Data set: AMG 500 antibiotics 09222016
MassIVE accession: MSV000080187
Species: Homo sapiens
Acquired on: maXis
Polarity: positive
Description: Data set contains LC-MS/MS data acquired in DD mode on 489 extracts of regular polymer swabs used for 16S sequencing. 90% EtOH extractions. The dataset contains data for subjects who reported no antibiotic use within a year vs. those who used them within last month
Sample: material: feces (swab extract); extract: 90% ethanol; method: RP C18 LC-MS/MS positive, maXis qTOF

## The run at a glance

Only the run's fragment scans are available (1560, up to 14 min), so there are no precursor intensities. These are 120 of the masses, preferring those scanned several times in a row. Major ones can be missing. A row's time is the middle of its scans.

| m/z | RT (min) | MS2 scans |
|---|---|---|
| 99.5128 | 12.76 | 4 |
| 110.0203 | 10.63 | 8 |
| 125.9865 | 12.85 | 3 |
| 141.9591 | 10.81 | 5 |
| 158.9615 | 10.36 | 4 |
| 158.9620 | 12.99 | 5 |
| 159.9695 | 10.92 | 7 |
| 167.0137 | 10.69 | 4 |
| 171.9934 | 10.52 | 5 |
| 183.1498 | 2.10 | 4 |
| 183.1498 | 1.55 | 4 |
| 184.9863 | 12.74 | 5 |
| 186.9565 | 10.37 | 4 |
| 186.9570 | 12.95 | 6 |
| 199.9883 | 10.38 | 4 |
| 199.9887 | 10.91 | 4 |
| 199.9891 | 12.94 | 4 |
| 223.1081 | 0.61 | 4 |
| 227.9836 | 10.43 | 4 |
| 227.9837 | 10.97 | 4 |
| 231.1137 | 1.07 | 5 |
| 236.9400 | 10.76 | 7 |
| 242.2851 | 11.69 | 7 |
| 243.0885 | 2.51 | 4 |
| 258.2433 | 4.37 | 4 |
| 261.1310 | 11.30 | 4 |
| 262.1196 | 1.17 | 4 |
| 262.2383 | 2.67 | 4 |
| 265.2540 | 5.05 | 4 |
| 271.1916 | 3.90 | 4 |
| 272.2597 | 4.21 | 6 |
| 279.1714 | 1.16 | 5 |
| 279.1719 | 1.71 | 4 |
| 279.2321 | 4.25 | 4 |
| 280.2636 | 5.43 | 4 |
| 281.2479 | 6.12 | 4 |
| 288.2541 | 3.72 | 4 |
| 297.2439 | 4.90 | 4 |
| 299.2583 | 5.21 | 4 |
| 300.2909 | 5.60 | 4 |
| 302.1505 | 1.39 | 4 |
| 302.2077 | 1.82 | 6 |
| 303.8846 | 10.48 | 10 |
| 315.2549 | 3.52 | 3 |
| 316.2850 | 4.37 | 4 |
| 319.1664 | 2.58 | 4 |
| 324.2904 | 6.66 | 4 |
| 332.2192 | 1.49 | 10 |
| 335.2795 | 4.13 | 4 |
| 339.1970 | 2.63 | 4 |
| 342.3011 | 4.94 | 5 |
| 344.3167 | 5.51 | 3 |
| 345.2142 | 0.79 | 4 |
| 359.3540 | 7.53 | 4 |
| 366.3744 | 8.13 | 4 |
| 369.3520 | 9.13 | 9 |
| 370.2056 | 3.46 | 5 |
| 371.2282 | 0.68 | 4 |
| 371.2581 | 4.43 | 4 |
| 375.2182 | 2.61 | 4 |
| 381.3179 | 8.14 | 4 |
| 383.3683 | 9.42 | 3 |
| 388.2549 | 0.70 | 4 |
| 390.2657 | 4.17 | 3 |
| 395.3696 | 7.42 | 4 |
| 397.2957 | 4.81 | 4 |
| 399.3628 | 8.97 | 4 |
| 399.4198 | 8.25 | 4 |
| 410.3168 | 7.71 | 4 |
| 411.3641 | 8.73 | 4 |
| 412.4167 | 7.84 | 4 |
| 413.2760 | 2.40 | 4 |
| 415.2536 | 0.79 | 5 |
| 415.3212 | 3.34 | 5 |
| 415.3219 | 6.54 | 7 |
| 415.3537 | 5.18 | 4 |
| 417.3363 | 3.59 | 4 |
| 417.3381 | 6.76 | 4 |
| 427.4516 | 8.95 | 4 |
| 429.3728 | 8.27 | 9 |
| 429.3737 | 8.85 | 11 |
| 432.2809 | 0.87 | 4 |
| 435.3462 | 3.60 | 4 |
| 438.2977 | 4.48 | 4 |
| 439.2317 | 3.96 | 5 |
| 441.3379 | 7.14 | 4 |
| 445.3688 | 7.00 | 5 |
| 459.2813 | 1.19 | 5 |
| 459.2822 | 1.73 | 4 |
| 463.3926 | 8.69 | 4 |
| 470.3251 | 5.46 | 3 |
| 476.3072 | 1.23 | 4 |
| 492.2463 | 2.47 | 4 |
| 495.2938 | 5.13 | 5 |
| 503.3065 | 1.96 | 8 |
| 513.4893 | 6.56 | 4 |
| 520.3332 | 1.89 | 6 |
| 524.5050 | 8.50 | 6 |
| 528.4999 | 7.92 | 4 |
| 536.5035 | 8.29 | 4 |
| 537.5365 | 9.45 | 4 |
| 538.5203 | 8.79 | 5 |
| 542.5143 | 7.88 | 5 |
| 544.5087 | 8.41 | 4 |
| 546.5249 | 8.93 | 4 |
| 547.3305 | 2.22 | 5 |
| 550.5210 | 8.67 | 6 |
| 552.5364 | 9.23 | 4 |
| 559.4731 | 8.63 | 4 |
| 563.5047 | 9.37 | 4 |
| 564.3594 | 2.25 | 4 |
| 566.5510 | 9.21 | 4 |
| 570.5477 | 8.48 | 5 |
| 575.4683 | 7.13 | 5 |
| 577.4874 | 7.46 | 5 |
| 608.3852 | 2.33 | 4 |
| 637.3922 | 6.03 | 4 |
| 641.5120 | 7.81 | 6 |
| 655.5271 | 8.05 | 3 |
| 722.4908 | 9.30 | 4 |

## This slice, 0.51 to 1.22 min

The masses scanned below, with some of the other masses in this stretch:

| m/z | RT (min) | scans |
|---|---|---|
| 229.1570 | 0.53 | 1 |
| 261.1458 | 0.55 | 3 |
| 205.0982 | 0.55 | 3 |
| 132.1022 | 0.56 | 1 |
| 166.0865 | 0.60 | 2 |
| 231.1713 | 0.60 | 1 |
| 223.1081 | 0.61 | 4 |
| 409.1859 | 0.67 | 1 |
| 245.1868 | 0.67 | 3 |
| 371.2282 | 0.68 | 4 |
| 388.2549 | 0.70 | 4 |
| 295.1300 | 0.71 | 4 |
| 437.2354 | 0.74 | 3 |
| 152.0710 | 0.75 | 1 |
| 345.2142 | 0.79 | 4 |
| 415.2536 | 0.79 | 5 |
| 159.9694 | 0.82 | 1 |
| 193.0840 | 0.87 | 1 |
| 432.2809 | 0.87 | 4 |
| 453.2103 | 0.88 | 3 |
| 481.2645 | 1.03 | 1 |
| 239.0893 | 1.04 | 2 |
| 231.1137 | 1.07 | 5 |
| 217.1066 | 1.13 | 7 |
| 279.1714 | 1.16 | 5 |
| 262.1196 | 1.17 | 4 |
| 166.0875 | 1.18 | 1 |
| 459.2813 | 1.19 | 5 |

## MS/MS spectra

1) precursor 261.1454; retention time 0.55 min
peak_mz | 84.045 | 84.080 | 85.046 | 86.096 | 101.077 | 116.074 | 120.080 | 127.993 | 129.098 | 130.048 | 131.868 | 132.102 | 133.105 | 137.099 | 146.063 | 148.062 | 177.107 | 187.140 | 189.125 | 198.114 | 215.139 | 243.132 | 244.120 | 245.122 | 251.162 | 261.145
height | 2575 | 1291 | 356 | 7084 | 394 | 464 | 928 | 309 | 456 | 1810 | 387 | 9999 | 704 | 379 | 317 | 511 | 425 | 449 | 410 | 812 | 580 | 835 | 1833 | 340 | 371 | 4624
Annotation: Formula C11H20N2O5, ion [M+H]+. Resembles gamma-Glutamylleucine (CC(C)CC(N=C(O)CCC(N)C(=O)O)C(=O)O) but not peak for peak; possibly an isomer. Compound class: Carboxylic acids and derivatives.
Assigned peaks: 261.145 precursor; 244.120 C11H18NO5+ (loss of NH3); 243.132 C11H19N2O4+ (loss of H2O); 132.102 C6H14NO2+; 86.096 C5H12N+; 84.045 C4H6NO+

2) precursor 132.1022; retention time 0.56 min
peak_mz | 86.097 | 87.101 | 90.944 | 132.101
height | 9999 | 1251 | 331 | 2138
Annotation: The ion is C6H14NO2+. Class: Carboxylic acids and derivatives. Possibly formed in the source.
Assigned peaks: 132.101 precursor; 86.097 C5H12N+ (loss of CH2O2)

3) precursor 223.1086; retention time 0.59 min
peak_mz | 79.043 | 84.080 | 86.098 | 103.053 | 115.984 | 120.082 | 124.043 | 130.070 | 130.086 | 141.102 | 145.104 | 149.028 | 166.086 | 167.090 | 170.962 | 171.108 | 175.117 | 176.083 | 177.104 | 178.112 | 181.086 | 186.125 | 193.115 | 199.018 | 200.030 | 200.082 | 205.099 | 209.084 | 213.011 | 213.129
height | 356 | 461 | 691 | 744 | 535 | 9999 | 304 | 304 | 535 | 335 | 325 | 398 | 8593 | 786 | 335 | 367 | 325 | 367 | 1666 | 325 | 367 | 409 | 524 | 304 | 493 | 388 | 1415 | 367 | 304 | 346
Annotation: [M+H]+ of C11H14N2O3; probably Glycyl-phenylalanine, NCC(=O)NC(Cc1ccccc1)C(=O)O or a near isomer. Class: Carboxylic acids and derivatives.
Assigned peaks: 205.099 C11H13N2O2+ (loss of H2O); 166.086 C9H12NO2+ (loss of C2H3NO); 130.086 C6H12NO2+ (loss of C5H3NO); 120.082 C8H10N+; 86.098 C5H12N+; 84.080 C5H10N+

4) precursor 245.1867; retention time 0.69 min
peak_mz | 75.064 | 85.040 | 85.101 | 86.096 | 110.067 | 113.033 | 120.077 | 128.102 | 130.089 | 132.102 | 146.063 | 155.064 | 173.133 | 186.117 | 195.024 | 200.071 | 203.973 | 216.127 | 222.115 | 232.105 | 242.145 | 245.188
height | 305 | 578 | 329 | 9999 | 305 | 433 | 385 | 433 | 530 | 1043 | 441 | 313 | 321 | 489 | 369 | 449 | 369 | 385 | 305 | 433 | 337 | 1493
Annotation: Likely formula C12H24N2O3 ([M+H]+, ion C12H25N2O3+). Class: Carboxylic acids and derivatives.
Possible structures for C12H24N2O3 [M+H]+ (probability): Leucylleucine, CC(C)CC(N)C(=O)NC(CC(C)C)C(=O)O: 0.11; H-Leu-Ile-OH, CCC(C)C(NC(=O)C(N)CC(C)C)C(=O)O: 0.08; not listed: 0.81
Assigned peaks: 245.188 precursor; 132.102 C6H14NO2+; 86.096 C5H12N+; 85.040 C3H5N2O+

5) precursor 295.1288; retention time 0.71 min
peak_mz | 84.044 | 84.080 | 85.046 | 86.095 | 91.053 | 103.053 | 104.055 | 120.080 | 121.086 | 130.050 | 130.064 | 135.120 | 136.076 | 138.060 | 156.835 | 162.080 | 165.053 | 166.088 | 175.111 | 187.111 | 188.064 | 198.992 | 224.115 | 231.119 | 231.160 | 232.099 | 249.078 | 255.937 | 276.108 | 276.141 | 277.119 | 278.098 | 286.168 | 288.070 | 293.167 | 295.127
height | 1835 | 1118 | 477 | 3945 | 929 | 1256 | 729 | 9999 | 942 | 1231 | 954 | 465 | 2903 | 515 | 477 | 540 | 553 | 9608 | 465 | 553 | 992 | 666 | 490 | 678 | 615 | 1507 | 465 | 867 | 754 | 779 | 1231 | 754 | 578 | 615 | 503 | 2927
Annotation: Tentatively Glutamylphenylalanine, NC(CCC(=O)NC(Cc1ccccc1)C(=O)O)C(=O)O (C14H18N2O5, [M+H]+). Class: Carboxylic acids and derivatives.
Possible structures for C14H18N2O5 [M+H]+ (probability): Glutamylphenylalanine, NC(CCC(=O)NC(Cc1ccccc1)C(=O)O)C(=O)O: 0.56; not listed: 0.44
Assigned peaks: 295.127 precursor; 277.119 C14H17N2O4+ (loss of H2O); 249.078 C13H13O5+ (loss of CH6N2); 187.111 C13H15O+; 175.111 C12H15O+; 165.053 C9H9O3+; 136.076 C8H10NO+; 130.064 C9H8N+; 130.050 C5H8NO3+; 120.080 C8H10N+; 103.053 C8H7+; 91.053 C7H7+; 86.095 C5H12N+; 84.080 C5H10N+; 84.044 C4H6NO+

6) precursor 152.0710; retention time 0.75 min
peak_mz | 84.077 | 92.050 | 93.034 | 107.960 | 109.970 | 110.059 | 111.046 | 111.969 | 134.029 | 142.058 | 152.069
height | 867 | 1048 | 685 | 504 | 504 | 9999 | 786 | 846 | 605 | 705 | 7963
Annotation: Precursor loses C2H4O2 to 92.050. Tentative formulas, best first: C8H10NO2+ 0.82. Top candidate: [M+H]+ of C8H9NO2. Assuming C8H10NO2+: fragments: 110.059 C6H8NO+, 93.034 C6H5O+, 92.050 C6H6N+. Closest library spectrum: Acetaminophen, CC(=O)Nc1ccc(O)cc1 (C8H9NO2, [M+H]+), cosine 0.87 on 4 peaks; too weak to name it.

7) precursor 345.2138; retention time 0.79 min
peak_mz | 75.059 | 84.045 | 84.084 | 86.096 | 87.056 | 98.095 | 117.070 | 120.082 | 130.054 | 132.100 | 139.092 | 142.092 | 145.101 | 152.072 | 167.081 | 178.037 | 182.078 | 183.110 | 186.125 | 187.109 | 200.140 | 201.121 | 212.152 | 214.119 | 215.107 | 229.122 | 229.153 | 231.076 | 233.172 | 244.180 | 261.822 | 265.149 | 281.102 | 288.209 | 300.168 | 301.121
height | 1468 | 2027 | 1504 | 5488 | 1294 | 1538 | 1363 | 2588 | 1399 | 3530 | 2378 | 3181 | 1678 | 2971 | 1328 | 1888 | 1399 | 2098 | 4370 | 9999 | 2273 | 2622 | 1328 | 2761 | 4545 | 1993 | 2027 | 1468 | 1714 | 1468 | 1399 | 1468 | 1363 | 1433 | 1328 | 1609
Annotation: Fragments with one fitting formula: 117.070 C9H9+, 98.095 C6H12N+, 87.056 C3H7N2O+, 86.096 C5H12N+, 84.045 C4H6NO+. Commonly read as 86.096 (leucine or isoleucine immonium), 84.045 (glutamate or glutamine fragment), though other structures fit. No formula scored well. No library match.

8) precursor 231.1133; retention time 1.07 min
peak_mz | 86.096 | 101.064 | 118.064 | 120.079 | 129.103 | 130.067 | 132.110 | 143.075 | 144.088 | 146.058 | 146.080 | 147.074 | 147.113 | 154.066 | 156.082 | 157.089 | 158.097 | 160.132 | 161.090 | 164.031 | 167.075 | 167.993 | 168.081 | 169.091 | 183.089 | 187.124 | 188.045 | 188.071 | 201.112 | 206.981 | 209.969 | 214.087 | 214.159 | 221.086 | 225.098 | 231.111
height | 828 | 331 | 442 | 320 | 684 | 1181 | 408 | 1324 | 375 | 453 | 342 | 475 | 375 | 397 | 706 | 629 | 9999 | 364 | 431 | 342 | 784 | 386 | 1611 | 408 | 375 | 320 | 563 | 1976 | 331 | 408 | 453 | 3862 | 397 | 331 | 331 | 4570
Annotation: Tentatively Tetrahydroharman-3-carboxylic acid, CC1NC(C(=O)O)Cc2c1[nH]c1ccccc21 (C13H14N2O2, [M+H]+). Class: Harmala alkaloids.
Possible structures for C13H14N2O2 [M+H]+ (probability): Tetrahydroharman-3-carboxylic acid, CC1NC(C(=O)O)Cc2c1[nH]c1ccccc21: 0.56; not listed: 0.44
Assigned peaks: 231.111 precursor; 214.087 C13H12NO2+ (loss of NH3); 188.071 C11H10NO2+ (loss of C2H5N); 168.081 C12H10N+ (loss of CH5NO2); 158.097 C11H12N+ (loss of C2H3NO2); 156.082 C11H10N+ (loss of C2H5NO2)

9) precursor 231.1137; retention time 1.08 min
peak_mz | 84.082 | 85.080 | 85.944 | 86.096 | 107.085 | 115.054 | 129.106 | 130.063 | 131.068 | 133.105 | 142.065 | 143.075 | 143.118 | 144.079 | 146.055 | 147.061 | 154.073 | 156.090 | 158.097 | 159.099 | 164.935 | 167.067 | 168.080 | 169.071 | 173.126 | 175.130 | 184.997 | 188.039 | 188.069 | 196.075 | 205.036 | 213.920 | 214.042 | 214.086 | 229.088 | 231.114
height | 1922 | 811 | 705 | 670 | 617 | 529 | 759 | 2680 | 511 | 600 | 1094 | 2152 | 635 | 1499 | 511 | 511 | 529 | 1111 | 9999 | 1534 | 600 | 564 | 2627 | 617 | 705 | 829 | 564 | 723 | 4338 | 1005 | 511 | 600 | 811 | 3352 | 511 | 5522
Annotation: Tentatively Tetrahydroharman-3-carboxylic acid, CC1NC(C(=O)O)Cc2c1[nH]c1ccccc21 or a related isomer (C13H14N2O2, [M+H]+).
Possible structures for C13H14N2O2 [M+H]+ (probability): Tetrahydroharman-3-carboxylic acid, CC1NC(C(=O)O)Cc2c1[nH]c1ccccc21: 0.34; not listed: 0.66
Assigned peaks: 231.114 precursor; 214.086 C13H12NO2+ (loss of NH3); 196.075 C13H10NO+ (loss of H2O + NH3); 188.069 C11H10NO2+ (loss of C2H5N); 168.080 C12H10N+ (loss of CH5NO2); 158.097 C11H12N+ (loss of C2H3NO2); 142.065 C10H8N+ (loss of C3H7NO2); 115.054 C9H7+; 107.085 C8H11+; 84.082 C5H10N+

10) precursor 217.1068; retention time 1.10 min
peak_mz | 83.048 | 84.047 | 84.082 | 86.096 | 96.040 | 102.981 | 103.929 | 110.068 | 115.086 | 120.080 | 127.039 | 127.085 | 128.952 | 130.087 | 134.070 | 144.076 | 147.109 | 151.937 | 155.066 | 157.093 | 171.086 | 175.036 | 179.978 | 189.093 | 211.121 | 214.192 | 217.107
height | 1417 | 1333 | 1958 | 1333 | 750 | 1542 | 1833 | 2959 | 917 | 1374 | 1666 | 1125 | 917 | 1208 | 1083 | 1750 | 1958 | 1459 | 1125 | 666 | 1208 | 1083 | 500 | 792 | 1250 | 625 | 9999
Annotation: Fragments with one fitting formula: 115.086 C5H11N2O+, 86.096 C5H12N+. Commonly read as 86.096 (leucine or isoleucine immonium), though other structures fit. No formula scored well. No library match.

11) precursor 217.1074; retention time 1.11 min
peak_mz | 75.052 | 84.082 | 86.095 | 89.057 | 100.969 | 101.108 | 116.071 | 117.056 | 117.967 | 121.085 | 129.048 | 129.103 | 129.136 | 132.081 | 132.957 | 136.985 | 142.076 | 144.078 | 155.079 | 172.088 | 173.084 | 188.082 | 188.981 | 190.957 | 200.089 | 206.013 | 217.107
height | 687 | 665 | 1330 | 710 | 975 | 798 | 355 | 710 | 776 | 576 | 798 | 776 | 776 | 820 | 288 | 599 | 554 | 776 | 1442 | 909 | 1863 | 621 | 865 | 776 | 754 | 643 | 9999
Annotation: Precursor loses C2H5NO2 to 142.076. Fragments with one fitting formula: 132.081 C9H10N+, 101.108 C5H13N2+, 84.082 C5H10N+. Commonly read as 84.082 (lysine or pipecolate immonium), though other structures fit. No formula scored well. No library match.

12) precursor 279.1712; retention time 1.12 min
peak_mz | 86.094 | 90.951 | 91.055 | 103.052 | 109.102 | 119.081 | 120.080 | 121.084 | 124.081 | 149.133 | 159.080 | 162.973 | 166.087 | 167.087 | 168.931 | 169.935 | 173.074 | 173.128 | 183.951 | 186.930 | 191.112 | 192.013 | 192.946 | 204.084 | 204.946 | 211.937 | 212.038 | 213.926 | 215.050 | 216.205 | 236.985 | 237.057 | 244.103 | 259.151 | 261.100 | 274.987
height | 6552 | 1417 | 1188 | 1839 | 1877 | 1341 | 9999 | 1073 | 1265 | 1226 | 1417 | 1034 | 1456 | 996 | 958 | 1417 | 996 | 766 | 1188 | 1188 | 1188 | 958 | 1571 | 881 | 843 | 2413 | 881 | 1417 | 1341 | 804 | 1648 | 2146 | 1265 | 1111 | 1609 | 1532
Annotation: Tentatively H-Leu-Phe-OH, CC(C)CC(N)C(=O)NC(Cc1ccccc1)C(=O)O or a related isomer (C15H22N2O3, [M+H]+). Some main peaks are unassigned, so the spectrum may be mixed.

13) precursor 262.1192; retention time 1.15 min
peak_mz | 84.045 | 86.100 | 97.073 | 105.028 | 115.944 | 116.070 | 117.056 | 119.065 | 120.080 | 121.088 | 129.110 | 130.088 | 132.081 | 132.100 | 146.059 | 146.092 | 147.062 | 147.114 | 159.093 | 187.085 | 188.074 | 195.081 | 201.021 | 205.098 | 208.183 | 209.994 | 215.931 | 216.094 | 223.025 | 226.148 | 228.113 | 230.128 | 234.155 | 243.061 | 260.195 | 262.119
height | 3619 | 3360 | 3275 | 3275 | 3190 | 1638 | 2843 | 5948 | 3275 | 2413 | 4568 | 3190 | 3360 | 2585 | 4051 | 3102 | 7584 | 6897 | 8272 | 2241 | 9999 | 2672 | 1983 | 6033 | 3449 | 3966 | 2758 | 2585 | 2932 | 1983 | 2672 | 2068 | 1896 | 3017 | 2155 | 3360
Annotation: Best ion formula, uncertain: C13H16N3O3+.

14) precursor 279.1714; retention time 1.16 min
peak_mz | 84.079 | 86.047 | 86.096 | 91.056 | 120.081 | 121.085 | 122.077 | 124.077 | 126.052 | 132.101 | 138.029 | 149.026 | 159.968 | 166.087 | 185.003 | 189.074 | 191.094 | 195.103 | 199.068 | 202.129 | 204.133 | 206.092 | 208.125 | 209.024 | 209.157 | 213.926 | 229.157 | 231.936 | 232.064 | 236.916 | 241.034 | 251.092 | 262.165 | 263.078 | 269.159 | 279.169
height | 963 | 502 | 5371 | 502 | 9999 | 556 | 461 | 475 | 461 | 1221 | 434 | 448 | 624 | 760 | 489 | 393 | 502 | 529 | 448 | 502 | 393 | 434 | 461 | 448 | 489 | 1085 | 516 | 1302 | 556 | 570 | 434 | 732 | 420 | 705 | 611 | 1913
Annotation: Likely formula C15H22N2O3 ([M+H]+, ion C15H23N2O3+). Class: Carboxylic acids and derivatives.
Assigned peaks: 279.169 precursor; 195.103 C11H15O3+ (loss of C4H8N2); 166.087 C9H12NO2+; 124.077 C7H10NO+; 120.081 C8H10N+; 86.096 C5H12N+

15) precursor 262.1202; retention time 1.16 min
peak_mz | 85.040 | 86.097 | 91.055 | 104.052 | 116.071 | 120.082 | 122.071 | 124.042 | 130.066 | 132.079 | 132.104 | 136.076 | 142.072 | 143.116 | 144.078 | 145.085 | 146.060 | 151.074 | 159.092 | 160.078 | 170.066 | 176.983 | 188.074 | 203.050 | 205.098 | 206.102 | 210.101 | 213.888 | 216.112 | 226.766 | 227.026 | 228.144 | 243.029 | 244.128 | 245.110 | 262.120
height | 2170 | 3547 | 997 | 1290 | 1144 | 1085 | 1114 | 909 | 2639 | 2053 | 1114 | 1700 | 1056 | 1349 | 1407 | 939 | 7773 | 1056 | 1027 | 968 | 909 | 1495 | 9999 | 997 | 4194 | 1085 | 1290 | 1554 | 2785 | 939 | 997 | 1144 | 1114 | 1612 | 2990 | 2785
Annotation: Best ion formula, uncertain: C13H16N3O3+.
Assigned peaks: 262.120 precursor; 216.112 C12H14N3O+ (loss of CH2O2); 205.098 C11H13N2O2+ (loss of C2H3NO); 159.092 C10H11N2+; 146.060 C9H8NO+; 144.078 C5H10N3O2+; 136.076 C8H10NO+; 130.066 C9H8N+; 122.071 C6H8N3+; 116.071 C5H10NO2+; 91.055 C7H7+; 86.097 C5H12N+; 85.040 C3H5N2O+

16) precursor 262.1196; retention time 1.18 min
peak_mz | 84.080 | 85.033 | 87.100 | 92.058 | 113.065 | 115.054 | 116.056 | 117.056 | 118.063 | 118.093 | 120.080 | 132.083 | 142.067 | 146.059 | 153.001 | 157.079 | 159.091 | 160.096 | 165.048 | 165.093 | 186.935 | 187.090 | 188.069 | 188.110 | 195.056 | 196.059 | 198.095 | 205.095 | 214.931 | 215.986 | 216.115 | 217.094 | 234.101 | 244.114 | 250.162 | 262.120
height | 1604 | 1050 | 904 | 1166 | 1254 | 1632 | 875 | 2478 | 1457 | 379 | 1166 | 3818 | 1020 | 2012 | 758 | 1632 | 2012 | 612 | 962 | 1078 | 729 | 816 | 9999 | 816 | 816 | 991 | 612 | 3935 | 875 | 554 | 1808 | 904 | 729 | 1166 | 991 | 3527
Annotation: Best ion formula, uncertain: C13H16N3O3+. A better scan would help confirm this.

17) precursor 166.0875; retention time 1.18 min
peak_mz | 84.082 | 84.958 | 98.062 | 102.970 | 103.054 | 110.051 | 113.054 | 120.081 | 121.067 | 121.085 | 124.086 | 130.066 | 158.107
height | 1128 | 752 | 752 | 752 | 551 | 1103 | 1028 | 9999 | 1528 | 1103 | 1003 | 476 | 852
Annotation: Likely formula C9H11NO2 ([M+H]+, ion C9H12NO2+).
Possible structures for C9H11NO2 [M+H]+ (probability): Phenylalanine, NC(Cc1ccccc1)C(=O)O: 0.07; Atrolactamide, CC(O)(C(N)=O)c1ccccc1: 0.03; not listed: 0.90
Assigned peaks: 130.066 C9H8N+ (loss of 2 H2O); 120.081 C8H10N+ (loss of CH2O2); 103.054 C8H7+ (loss of CH5NO2); 84.082 C5H10N+ (loss of C4H2O2)

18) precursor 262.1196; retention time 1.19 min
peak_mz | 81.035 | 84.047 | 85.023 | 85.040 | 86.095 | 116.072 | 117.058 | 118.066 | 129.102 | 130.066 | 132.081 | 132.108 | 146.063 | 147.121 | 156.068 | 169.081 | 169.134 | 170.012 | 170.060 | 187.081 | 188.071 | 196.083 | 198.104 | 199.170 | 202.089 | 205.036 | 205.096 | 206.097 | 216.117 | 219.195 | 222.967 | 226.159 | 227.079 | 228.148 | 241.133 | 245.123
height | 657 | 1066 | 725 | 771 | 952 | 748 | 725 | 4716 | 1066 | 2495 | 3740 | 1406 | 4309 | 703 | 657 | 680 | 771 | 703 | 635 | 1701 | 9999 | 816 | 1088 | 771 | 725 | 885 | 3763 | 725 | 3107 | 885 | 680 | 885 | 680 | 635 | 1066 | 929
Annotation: [M+H]+ of C13H15N3O3; probably Glycyl-tryptophan, NCC(=O)NC(Cc1c[nH]c2ccccc12)C(=O)O or a near isomer. Class: Carboxylic acids and derivatives.
Assigned peaks: 205.096 C11H13N2O2+ (loss of C2H3NO); 198.104 C12H12N3+ (loss of CH2O2 + H2O); 188.071 C11H10NO2+ (loss of C2H6N2O); 170.060 C11H8NO+ (loss of C2H8N2O2); 132.081 C9H10N+; 130.066 C9H8N+; 118.066 C8H8N+; 86.095 C5H12N+; 85.040 C3H5N2O+

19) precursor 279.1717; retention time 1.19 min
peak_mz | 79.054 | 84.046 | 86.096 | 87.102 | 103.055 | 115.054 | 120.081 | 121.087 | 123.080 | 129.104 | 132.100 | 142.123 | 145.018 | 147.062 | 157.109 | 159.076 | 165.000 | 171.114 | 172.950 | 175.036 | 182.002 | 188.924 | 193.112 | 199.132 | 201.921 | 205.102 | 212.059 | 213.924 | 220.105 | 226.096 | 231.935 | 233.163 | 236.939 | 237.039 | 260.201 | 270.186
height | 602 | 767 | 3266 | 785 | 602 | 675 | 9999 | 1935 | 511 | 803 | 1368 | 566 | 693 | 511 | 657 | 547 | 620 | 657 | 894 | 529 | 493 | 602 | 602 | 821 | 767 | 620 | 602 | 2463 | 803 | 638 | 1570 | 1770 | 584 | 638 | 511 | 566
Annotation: Likely formula C15H22N2O3 ([M+H]+, ion C15H23N2O3+). Class: Carboxylic acids and derivatives.
Assigned peaks: 199.132 C11H19O3+ (loss of C4H4N2); 171.114 C8H15N2O2+; 159.076 C6H11N2O3+; 142.123 C8H16NO+; 123.080 C8H11O+; 120.081 C8H10N+; 115.054 C9H7+; 103.055 C8H7+; 86.096 C5H12N+; 79.054 C6H7+

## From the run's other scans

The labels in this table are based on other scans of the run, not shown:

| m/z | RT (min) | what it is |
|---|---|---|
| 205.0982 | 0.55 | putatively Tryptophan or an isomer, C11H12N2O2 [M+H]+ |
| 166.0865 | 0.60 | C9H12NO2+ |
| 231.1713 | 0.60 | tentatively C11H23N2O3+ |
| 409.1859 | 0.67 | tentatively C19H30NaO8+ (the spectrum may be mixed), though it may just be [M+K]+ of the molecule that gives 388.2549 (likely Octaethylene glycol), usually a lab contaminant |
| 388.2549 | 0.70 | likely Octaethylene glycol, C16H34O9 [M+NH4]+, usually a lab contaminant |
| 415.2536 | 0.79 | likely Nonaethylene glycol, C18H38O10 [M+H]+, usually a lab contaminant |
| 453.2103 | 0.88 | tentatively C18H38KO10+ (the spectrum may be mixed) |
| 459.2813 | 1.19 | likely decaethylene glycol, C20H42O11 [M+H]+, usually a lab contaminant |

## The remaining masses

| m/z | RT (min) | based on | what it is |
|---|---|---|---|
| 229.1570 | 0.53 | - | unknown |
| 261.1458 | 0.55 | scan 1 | tentatively gamma-Glutamylleucine or an isomer, C11H20N2O5 [M+H]+ |
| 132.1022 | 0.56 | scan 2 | C6H14NO2+ |
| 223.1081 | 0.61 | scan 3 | likely Glycyl-phenylalanine or an isomer, C11H14N2O3 [M+H]+ |
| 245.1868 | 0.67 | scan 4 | probably C12H24N2O3 [M+H]+ |
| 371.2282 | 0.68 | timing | probably [M+H]+ of the molecule that gives 388.2549 (likely Octaethylene glycol), usually a lab contaminant |
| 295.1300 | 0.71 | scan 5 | tentatively Glutamylphenylalanine, C14H18N2O5 [M+H]+ |
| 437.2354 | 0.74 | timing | probably [M+Na]+ of the molecule that gives 415.2536 (likely Nonaethylene glycol), usually a lab contaminant |
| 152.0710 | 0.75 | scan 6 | unknown |
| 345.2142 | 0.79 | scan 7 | unknown |
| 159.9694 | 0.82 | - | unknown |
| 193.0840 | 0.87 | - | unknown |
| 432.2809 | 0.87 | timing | probably [M+NH4]+ of the molecule that gives 415.2536 (likely Nonaethylene glycol), usually a lab contaminant |
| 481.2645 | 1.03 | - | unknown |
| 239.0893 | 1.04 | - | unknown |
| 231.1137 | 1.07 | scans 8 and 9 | tentatively Tetrahydroharman-3-carboxylic acid, C13H14N2O2 [M+H]+ |
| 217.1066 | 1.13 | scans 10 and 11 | unknown |
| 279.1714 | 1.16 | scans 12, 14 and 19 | tentatively H-Leu-Phe-OH or an isomer, C15H22N2O3 [M+H]+ (the spectrum may be mixed) |
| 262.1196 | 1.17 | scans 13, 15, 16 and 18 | likely Glycyl-tryptophan or an isomer, C13H15N3O3 [M+H]+ |
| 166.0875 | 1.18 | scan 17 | probably C9H11NO2 [M+H]+ |

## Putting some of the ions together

- At 0.70 min, 2 masses probably come from one molecule, likely Octaethylene glycol (C16H34O9), usually a lab contaminant: 388.2549 [M+NH4]+ and 371.2282 [M+H]+.
- At 0.79 min, 3 masses probably come from one molecule, likely Nonaethylene glycol (C18H38O10), usually a lab contaminant: 415.2536 [M+H]+, 437.2354 [M+Na]+ and 432.2809 [M+NH4]+.